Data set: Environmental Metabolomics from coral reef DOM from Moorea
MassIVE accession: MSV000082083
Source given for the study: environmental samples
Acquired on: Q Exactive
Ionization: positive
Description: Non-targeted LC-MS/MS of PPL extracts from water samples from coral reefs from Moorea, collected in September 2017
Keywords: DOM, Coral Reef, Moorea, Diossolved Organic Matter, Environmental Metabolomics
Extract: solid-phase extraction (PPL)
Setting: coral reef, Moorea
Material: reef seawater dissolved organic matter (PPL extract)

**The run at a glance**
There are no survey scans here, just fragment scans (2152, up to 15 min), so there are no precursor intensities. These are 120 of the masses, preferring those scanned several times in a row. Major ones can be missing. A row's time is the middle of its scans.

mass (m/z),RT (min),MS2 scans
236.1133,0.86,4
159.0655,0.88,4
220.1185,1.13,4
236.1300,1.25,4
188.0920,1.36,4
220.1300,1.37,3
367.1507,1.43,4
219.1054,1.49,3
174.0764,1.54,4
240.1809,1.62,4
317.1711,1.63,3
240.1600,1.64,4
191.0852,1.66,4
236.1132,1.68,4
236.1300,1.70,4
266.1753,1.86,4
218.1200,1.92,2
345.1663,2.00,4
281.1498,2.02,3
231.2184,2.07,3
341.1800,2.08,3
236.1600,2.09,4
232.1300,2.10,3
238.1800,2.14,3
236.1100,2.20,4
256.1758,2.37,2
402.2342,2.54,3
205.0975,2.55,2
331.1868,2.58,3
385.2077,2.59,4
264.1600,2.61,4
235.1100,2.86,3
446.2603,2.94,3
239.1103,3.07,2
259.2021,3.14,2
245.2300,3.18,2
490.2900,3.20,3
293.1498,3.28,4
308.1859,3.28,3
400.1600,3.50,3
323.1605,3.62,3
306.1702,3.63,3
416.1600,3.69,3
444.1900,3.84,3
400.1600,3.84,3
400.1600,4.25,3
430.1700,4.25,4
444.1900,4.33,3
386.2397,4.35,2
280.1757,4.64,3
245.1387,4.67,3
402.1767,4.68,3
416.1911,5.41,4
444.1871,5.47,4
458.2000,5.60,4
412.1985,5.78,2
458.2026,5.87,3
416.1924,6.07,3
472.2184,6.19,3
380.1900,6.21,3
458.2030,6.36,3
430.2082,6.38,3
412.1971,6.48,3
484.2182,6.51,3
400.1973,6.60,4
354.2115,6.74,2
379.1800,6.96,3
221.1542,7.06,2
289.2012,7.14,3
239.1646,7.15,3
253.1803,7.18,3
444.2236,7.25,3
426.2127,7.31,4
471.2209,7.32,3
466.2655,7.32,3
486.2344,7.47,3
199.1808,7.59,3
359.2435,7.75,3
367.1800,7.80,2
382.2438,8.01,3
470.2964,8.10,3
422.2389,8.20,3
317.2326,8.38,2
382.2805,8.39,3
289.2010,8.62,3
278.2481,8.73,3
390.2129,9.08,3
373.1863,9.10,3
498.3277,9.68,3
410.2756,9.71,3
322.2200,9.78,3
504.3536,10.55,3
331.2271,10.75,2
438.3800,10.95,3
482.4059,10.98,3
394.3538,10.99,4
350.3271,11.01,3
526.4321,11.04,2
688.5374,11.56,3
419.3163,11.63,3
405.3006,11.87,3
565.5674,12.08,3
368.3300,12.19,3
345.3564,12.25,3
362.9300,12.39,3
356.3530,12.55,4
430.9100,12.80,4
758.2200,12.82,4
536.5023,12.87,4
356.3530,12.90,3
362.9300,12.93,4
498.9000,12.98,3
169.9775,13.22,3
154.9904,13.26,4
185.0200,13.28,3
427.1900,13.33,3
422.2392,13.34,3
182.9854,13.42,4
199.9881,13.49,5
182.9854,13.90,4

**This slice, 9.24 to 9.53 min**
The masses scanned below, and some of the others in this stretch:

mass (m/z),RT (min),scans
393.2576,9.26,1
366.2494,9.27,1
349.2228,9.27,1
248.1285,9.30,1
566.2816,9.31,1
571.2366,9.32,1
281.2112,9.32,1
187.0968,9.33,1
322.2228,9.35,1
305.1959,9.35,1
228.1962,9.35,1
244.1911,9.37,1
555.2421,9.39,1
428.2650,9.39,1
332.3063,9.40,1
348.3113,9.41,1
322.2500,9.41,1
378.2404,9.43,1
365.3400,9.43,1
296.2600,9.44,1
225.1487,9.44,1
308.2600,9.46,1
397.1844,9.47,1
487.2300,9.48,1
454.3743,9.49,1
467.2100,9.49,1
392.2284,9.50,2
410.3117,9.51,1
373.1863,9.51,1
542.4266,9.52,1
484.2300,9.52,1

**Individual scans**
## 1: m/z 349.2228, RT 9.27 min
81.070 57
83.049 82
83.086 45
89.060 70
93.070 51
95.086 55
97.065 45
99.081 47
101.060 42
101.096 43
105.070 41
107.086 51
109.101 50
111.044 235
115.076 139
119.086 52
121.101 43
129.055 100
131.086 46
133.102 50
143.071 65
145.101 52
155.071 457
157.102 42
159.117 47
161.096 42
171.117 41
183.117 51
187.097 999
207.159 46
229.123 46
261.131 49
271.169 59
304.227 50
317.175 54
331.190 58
C17H33O7+; most likely C17H32O7 as [M+H]+. No structure assigned.
Annotated peaks:
- 81.070 C6H9+
- 83.049 C5H7O+
- 83.086 C6H11+
- 89.060 C4H9O2+
- 93.070 C7H9+
- 95.086 C7H11+
- 97.065 C6H9O+
- 99.081 C6H11O+
- 101.060 C5H9O2+
- 101.096 C6H13O+
- 105.070 C8H9+
- 107.086 C8H11+
- 109.101 C8H13+
- 111.044 C6H7O2+
- 115.076 C6H11O2+
- 119.086 C9H11+
- 121.101 C9H13+
- 129.055 C6H9O3+
- 131.086 C10H11+
- 133.102 C10H13+
- 143.071 C7H11O3+
- 145.101 C11H13+
- 155.071 C8H11O3+
- 157.102 C12H13+
- 159.117 C12H15+
- 161.096 C11H13O+
- 171.117 C13H15+
- 183.117 C14H15+
- 187.097 C9H15O4+
- 207.159 C10H23O4+

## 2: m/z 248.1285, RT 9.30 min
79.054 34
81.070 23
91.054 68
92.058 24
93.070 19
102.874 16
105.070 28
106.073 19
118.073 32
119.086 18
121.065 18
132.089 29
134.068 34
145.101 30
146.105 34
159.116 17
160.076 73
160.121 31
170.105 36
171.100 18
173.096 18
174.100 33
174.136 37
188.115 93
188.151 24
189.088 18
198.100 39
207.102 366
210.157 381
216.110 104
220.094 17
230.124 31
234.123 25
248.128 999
Best ion formula, uncertain: C14H18NO3+.

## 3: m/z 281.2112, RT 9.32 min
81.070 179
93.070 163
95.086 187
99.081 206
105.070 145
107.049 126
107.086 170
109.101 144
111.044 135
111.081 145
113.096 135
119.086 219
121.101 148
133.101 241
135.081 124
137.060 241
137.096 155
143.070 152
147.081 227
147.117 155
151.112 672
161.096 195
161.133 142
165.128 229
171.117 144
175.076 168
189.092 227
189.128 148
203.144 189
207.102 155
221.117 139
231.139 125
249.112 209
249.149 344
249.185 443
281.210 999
Mass differences fit CH4O to 249.185. Small ions: 165.128 C11H17O+, 161.133 C12H17+, 151.112 C10H15O+, 147.117 C11H15+, 143.070 C7H11O3+, 137.096 C9H13O+, 137.060 C8H9O2+, 135.081 C9H11O+, 133.101 C10H13+, 121.101 C9H13+, 119.086 C9H11+, 113.096 C7H13O+, 111.081 C7H11O+, 111.044 C6H7O2+, 109.101 C8H13+, 107.086 C8H11+, 107.049 C7H7O+, 105.070 C8H9+, 99.081 C6H11O+, 95.086 C7H11+, 93.070 C7H9+, 81.070 C6H9+.

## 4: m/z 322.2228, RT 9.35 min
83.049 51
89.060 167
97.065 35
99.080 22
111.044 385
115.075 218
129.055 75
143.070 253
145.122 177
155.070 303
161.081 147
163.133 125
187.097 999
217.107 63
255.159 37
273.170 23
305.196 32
Ion formula C15H32NO6+; adduct and structure open.
Annotated peaks:
- 83.049 C5H7O+
- 89.060 C4H9O2+
- 111.044 C6H7O2+
- 115.075 C6H11O2+
- 129.055 C6H9O3+
- 143.070 C7H11O3+
- 145.122 C8H17O2+
- 155.070 C8H11O3+
- 161.081 C7H13O4+
- 163.133 C8H19O3+

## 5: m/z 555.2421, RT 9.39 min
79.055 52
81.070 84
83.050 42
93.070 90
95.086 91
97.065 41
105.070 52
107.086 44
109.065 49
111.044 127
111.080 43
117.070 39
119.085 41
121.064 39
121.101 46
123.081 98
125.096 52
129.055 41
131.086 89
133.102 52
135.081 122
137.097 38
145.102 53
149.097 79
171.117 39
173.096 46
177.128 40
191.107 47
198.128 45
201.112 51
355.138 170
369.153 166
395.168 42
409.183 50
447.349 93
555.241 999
Best ion formula, uncertain: C25H40NaO12+.
Annotated peaks:
- 79.055 C6H7+
- 81.070 C6H9+
- 83.050 C5H7O+
- 93.070 C7H9+
- 95.086 C7H11+
- 97.065 C6H9O+
- 105.070 C8H9+
- 107.086 C8H11+
- 109.065 C7H9O+
- 111.044 C6H7O2+
- 111.080 C7H11O+
- 117.070 C9H9+
- 119.085 C9H11+
- 121.064 C8H9O+
- 121.101 C9H13+
- 123.081 C8H11O+
- 125.096 C8H13O+
- 129.055 C6H9O3+
- 131.086 C10H11+
- 133.102 C10H13+
- 135.081 C9H11O+
- 145.102 C11H13+
- 149.097 C10H13O+
- 171.117 C13H15+
- 173.096 C12H13O+
- 177.128 C12H17O+
- 191.107 C12H15O2+
- 201.112 C10H17O4+
- 355.138 C15H24NaO8+
- 369.153 C16H26NaO8+
- 395.168 C18H28NaO8+
- 409.183 C19H30NaO8+
- 555.241 C25H40NaO12+ precursor

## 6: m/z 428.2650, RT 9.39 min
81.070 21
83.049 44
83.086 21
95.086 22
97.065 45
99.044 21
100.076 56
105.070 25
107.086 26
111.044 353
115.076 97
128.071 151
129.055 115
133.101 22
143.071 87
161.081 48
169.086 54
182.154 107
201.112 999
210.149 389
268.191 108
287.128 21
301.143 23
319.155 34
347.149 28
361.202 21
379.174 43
Best ion formula, uncertain: C22H38NO7+.
Annotated peaks:
- 83.049 C5H7O+
- 97.065 C6H9O+
- 100.076 C5H10NO+
- 111.044 C6H7O2+
- 115.076 C6H11O2+
- 128.071 C6H10NO2+
- 129.055 C6H9O3+
- 143.071 C7H11O3+
- 161.081 C7H13O4+
- 169.086 C9H13O3+
- 182.154 C11H20NO+
- 201.112 C10H17O4+
- 210.149 C12H20NO2+
- 268.191 C15H26NO3+

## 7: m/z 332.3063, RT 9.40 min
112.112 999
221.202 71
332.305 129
Best ion formula, uncertain: C21H38N3+.
Annotated peaks:
- 112.112 C7H14N+
- 221.202 C14H25N2+
- 332.305 C21H38N3+ precursor

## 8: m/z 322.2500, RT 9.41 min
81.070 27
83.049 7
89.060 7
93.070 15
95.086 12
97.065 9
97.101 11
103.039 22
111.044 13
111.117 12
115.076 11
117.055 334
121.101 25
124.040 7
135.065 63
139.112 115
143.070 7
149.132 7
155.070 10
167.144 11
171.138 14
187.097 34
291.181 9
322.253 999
Small ions: 139.112 C9H15O+, 121.101 C9H13+, 117.055 C5H9O3+, 103.039 C4H7O3+, 81.070 C6H9+.

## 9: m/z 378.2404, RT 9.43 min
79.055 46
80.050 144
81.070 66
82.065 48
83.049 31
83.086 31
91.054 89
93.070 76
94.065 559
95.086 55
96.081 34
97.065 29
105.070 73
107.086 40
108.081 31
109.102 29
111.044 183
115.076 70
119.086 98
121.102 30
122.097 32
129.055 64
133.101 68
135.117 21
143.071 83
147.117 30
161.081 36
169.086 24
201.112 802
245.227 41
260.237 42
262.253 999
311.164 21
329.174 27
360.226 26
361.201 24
Best ion formula, uncertain: C18H37NO5P+.

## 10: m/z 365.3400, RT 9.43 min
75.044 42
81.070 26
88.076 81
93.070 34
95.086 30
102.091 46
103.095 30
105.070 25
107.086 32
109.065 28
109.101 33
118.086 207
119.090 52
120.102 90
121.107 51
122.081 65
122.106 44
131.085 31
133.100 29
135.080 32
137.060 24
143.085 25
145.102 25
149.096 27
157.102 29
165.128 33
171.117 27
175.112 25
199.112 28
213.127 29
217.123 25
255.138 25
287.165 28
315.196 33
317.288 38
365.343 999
Small ions: 165.128 C11H17O+, 157.102 C12H13+, 149.096 C10H13O+, 145.102 C11H13+, 143.085 C11H11+, 135.080 C9H11O+, 131.085 C10H11+, 122.081 C4H12NO3+, 120.102 C5H14NO2+, 118.086 C5H12NO2+, 109.101 C8H13+, 109.065 C7H9O+, 107.086 C8H11+, 105.070 C8H9+, 102.091 C5H12NO+, 95.086 C7H11+, 93.070 C7H9+, 88.076 C4H10NO+, 81.070 C6H9+, 75.044 C3H7O2+.

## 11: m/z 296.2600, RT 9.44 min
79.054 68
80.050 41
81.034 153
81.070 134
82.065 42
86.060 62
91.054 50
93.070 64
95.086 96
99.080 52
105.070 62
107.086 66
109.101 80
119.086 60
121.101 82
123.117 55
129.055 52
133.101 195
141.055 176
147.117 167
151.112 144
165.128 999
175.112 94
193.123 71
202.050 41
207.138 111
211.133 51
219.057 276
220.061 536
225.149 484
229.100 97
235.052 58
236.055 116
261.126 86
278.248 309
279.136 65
Best ion formula, uncertain: C18H34NO2+.
Annotated peaks:
- 79.054 C6H7+
- 80.050 C5H6N+
- 81.034 C5H5O+
- 81.070 C6H9+
- 82.065 C5H8N+
- 86.060 C4H8NO+
- 91.054 C7H7+
- 93.070 C7H9+
- 95.086 C7H11+
- 99.080 C6H11O+
- 105.070 C8H9+
- 107.086 C8H11+
- 109.101 C8H13+
- 119.086 C9H11+
- 121.101 C9H13+
- 123.117 C9H15+
- 133.101 C10H13+
- 147.117 C11H15+
- 151.112 C10H15O+
- 165.128 C11H17O+
- 278.248 C18H32NO+

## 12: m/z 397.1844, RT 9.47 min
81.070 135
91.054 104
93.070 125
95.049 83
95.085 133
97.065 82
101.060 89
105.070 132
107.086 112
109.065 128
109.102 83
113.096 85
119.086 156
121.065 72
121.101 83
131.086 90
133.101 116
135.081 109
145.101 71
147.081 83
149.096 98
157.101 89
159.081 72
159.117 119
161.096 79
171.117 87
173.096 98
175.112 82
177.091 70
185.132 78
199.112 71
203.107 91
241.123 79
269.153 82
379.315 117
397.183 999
C18H30NaO8+; most likely C18H30O8 as [M+Na]+. No structure assigned. This scan alone may not settle the call.
Annotated peaks:
- 81.070 C6H9+
- 91.054 C7H7+
- 93.070 C7H9+
- 95.049 C6H7O+
- 95.085 C7H11+
- 97.065 C6H9O+
- 101.060 C5H9O2+
- 105.070 C8H9+
- 107.086 C8H11+
- 109.065 C7H9O+
- 109.102 C8H13+
- 113.096 C7H13O+
- 119.086 C9H11+
- 121.065 C8H9O+
- 121.101 C9H13+
- 131.086 C10H11+
- 133.101 C10H13+
- 135.081 C9H11O+
- 145.101 C11H13+
- 147.081 C10H11O+
- 149.096 C10H13O+
- 157.101 C12H13+
- 159.081 C11H11O+
- 159.117 C12H15+
- 161.096 C11H13O+
- 171.117 C13H15+
- 173.096 C12H13O+
- 175.112 C12H15O+
- 177.091 C11H13O2+
- 185.132 C14H17+
- 199.112 C14H15O+
- 203.107 C13H15O2+
- 241.123 C16H17O2+
- 397.183 C18H30NaO8+ precursor

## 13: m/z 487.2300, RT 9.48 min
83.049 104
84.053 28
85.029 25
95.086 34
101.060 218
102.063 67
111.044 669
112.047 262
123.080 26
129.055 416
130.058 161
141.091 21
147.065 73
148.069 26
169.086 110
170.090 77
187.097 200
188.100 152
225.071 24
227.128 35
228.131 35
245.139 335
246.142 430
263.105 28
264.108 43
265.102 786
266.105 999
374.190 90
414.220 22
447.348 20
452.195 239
Small ions: 169.086 C9H13O3+, 147.065 C6H11O4+, 129.055 C6H9O3+, 111.044 C6H7O2+, 101.060 C5H9O2+, 83.049 C5H7O+.

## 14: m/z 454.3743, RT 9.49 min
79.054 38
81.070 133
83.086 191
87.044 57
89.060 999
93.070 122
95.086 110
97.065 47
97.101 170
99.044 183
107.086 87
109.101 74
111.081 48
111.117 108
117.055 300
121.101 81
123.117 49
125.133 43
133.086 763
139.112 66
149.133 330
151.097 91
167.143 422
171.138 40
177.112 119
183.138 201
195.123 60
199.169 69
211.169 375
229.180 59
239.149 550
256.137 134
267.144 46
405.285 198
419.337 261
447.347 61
Tentatively CCCCCCCCCCCOCCOCCOCCOCCOCCOCCO or a related isomer (C23H48O7, [M+NH4]+).
Annotated peaks:
- 81.070 C6H9+
- 83.086 C6H11+
- 87.044 C4H7O2+
- 89.060 C4H9O2+
- 93.070 C7H9+
- 95.086 C7H11+
- 97.065 C6H9O+
- 97.101 C7H13+
- 99.044 C5H7O2+
- 107.086 C8H11+
- 109.101 C8H13+
- 111.081 C7H11O+
- 111.117 C8H15+
- 117.055 C5H9O3+
- 121.101 C9H13+
- 123.117 C9H15+
- 125.133 C9H17+
- 133.086 C6H13O3+
- 139.112 C9H15O+
- 149.133 C11H17+
- 151.097 C6H15O4+
- 167.143 C11H19O+
- 171.138 C10H19O2+
- 177.112 C8H17O4+
- 183.138 C11H19O2+
- 195.123 C8H19O5+
- 199.169 C12H23O2+
- 211.169 C13H23O2+
- 229.180 C13H25O3+
- 239.149 C10H23O6+
- 419.337 C23H47O6+

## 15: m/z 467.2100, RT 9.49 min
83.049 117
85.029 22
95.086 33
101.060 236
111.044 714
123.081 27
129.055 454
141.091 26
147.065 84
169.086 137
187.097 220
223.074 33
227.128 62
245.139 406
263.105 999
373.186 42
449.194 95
Small ions: 169.086 C9H13O3+, 147.065 C6H11O4+, 129.055 C6H9O3+, 111.044 C6H7O2+, 101.060 C5H9O2+, 83.049 C5H7O+.

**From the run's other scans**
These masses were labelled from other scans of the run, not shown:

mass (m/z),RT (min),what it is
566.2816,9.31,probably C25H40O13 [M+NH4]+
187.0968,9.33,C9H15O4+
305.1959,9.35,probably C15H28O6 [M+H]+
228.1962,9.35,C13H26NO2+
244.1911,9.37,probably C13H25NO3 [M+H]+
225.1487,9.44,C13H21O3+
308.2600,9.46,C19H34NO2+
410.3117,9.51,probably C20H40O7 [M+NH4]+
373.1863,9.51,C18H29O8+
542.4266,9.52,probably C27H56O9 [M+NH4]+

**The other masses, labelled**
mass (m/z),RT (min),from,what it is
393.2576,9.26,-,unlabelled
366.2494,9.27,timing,probably [M+NH4]+ of the molecule that gives 349.2228 (C17H32O7)
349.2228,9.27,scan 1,probably C17H32O7 [M+H]+
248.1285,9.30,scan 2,tentatively C14H18NO3+
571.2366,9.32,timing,probably [M+Na]+ of the molecule that gives 566.2816 (C25H40O13)
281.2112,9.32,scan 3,unlabelled
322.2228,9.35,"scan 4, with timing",probably [M+NH4]+ of the molecule that gives 305.1959 (C15H28O6)
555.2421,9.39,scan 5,tentatively C25H40NaO12+
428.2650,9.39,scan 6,tentatively C22H38NO7+
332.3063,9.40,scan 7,tentatively C21H38N3+
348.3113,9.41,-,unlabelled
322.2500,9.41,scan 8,unlabelled
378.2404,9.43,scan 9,tentatively C18H37NO5P+
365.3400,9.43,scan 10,unlabelled
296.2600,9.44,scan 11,tentatively C18H34NO2+
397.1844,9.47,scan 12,probably C18H30O8 [M+Na]+
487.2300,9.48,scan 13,unlabelled
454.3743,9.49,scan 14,"tentatively CCCCCCCCCCCOCCOCCOCCOCCOCCOCCO or an isomer, C23H48O7 [M+NH4]+, usually a lab contaminant"
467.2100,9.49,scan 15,unlabelled
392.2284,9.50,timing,probably [M+NH4]+ of the molecule that gives 397.1844 (C18H30O8)
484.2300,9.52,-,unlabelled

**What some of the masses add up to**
- At 9.27 min, 2 masses probably come from one molecule, C17H32O7: 349.2228 [M+H]+ and 366.2494 [M+NH4]+.
- At 9.31 min, 2 masses probably come from one molecule, C25H40O13: 566.2816 [M+NH4]+ and 571.2366 [M+Na]+.
- At 9.35 min, 2 masses probably come from one molecule, C15H28O6: 305.1959 [M+H]+ and 322.2228 [M+NH4]+.
- At 9.47 min, 2 masses probably come from one molecule, C18H30O8: 397.1844 [M+Na]+ and 392.2284 [M+NH4]+.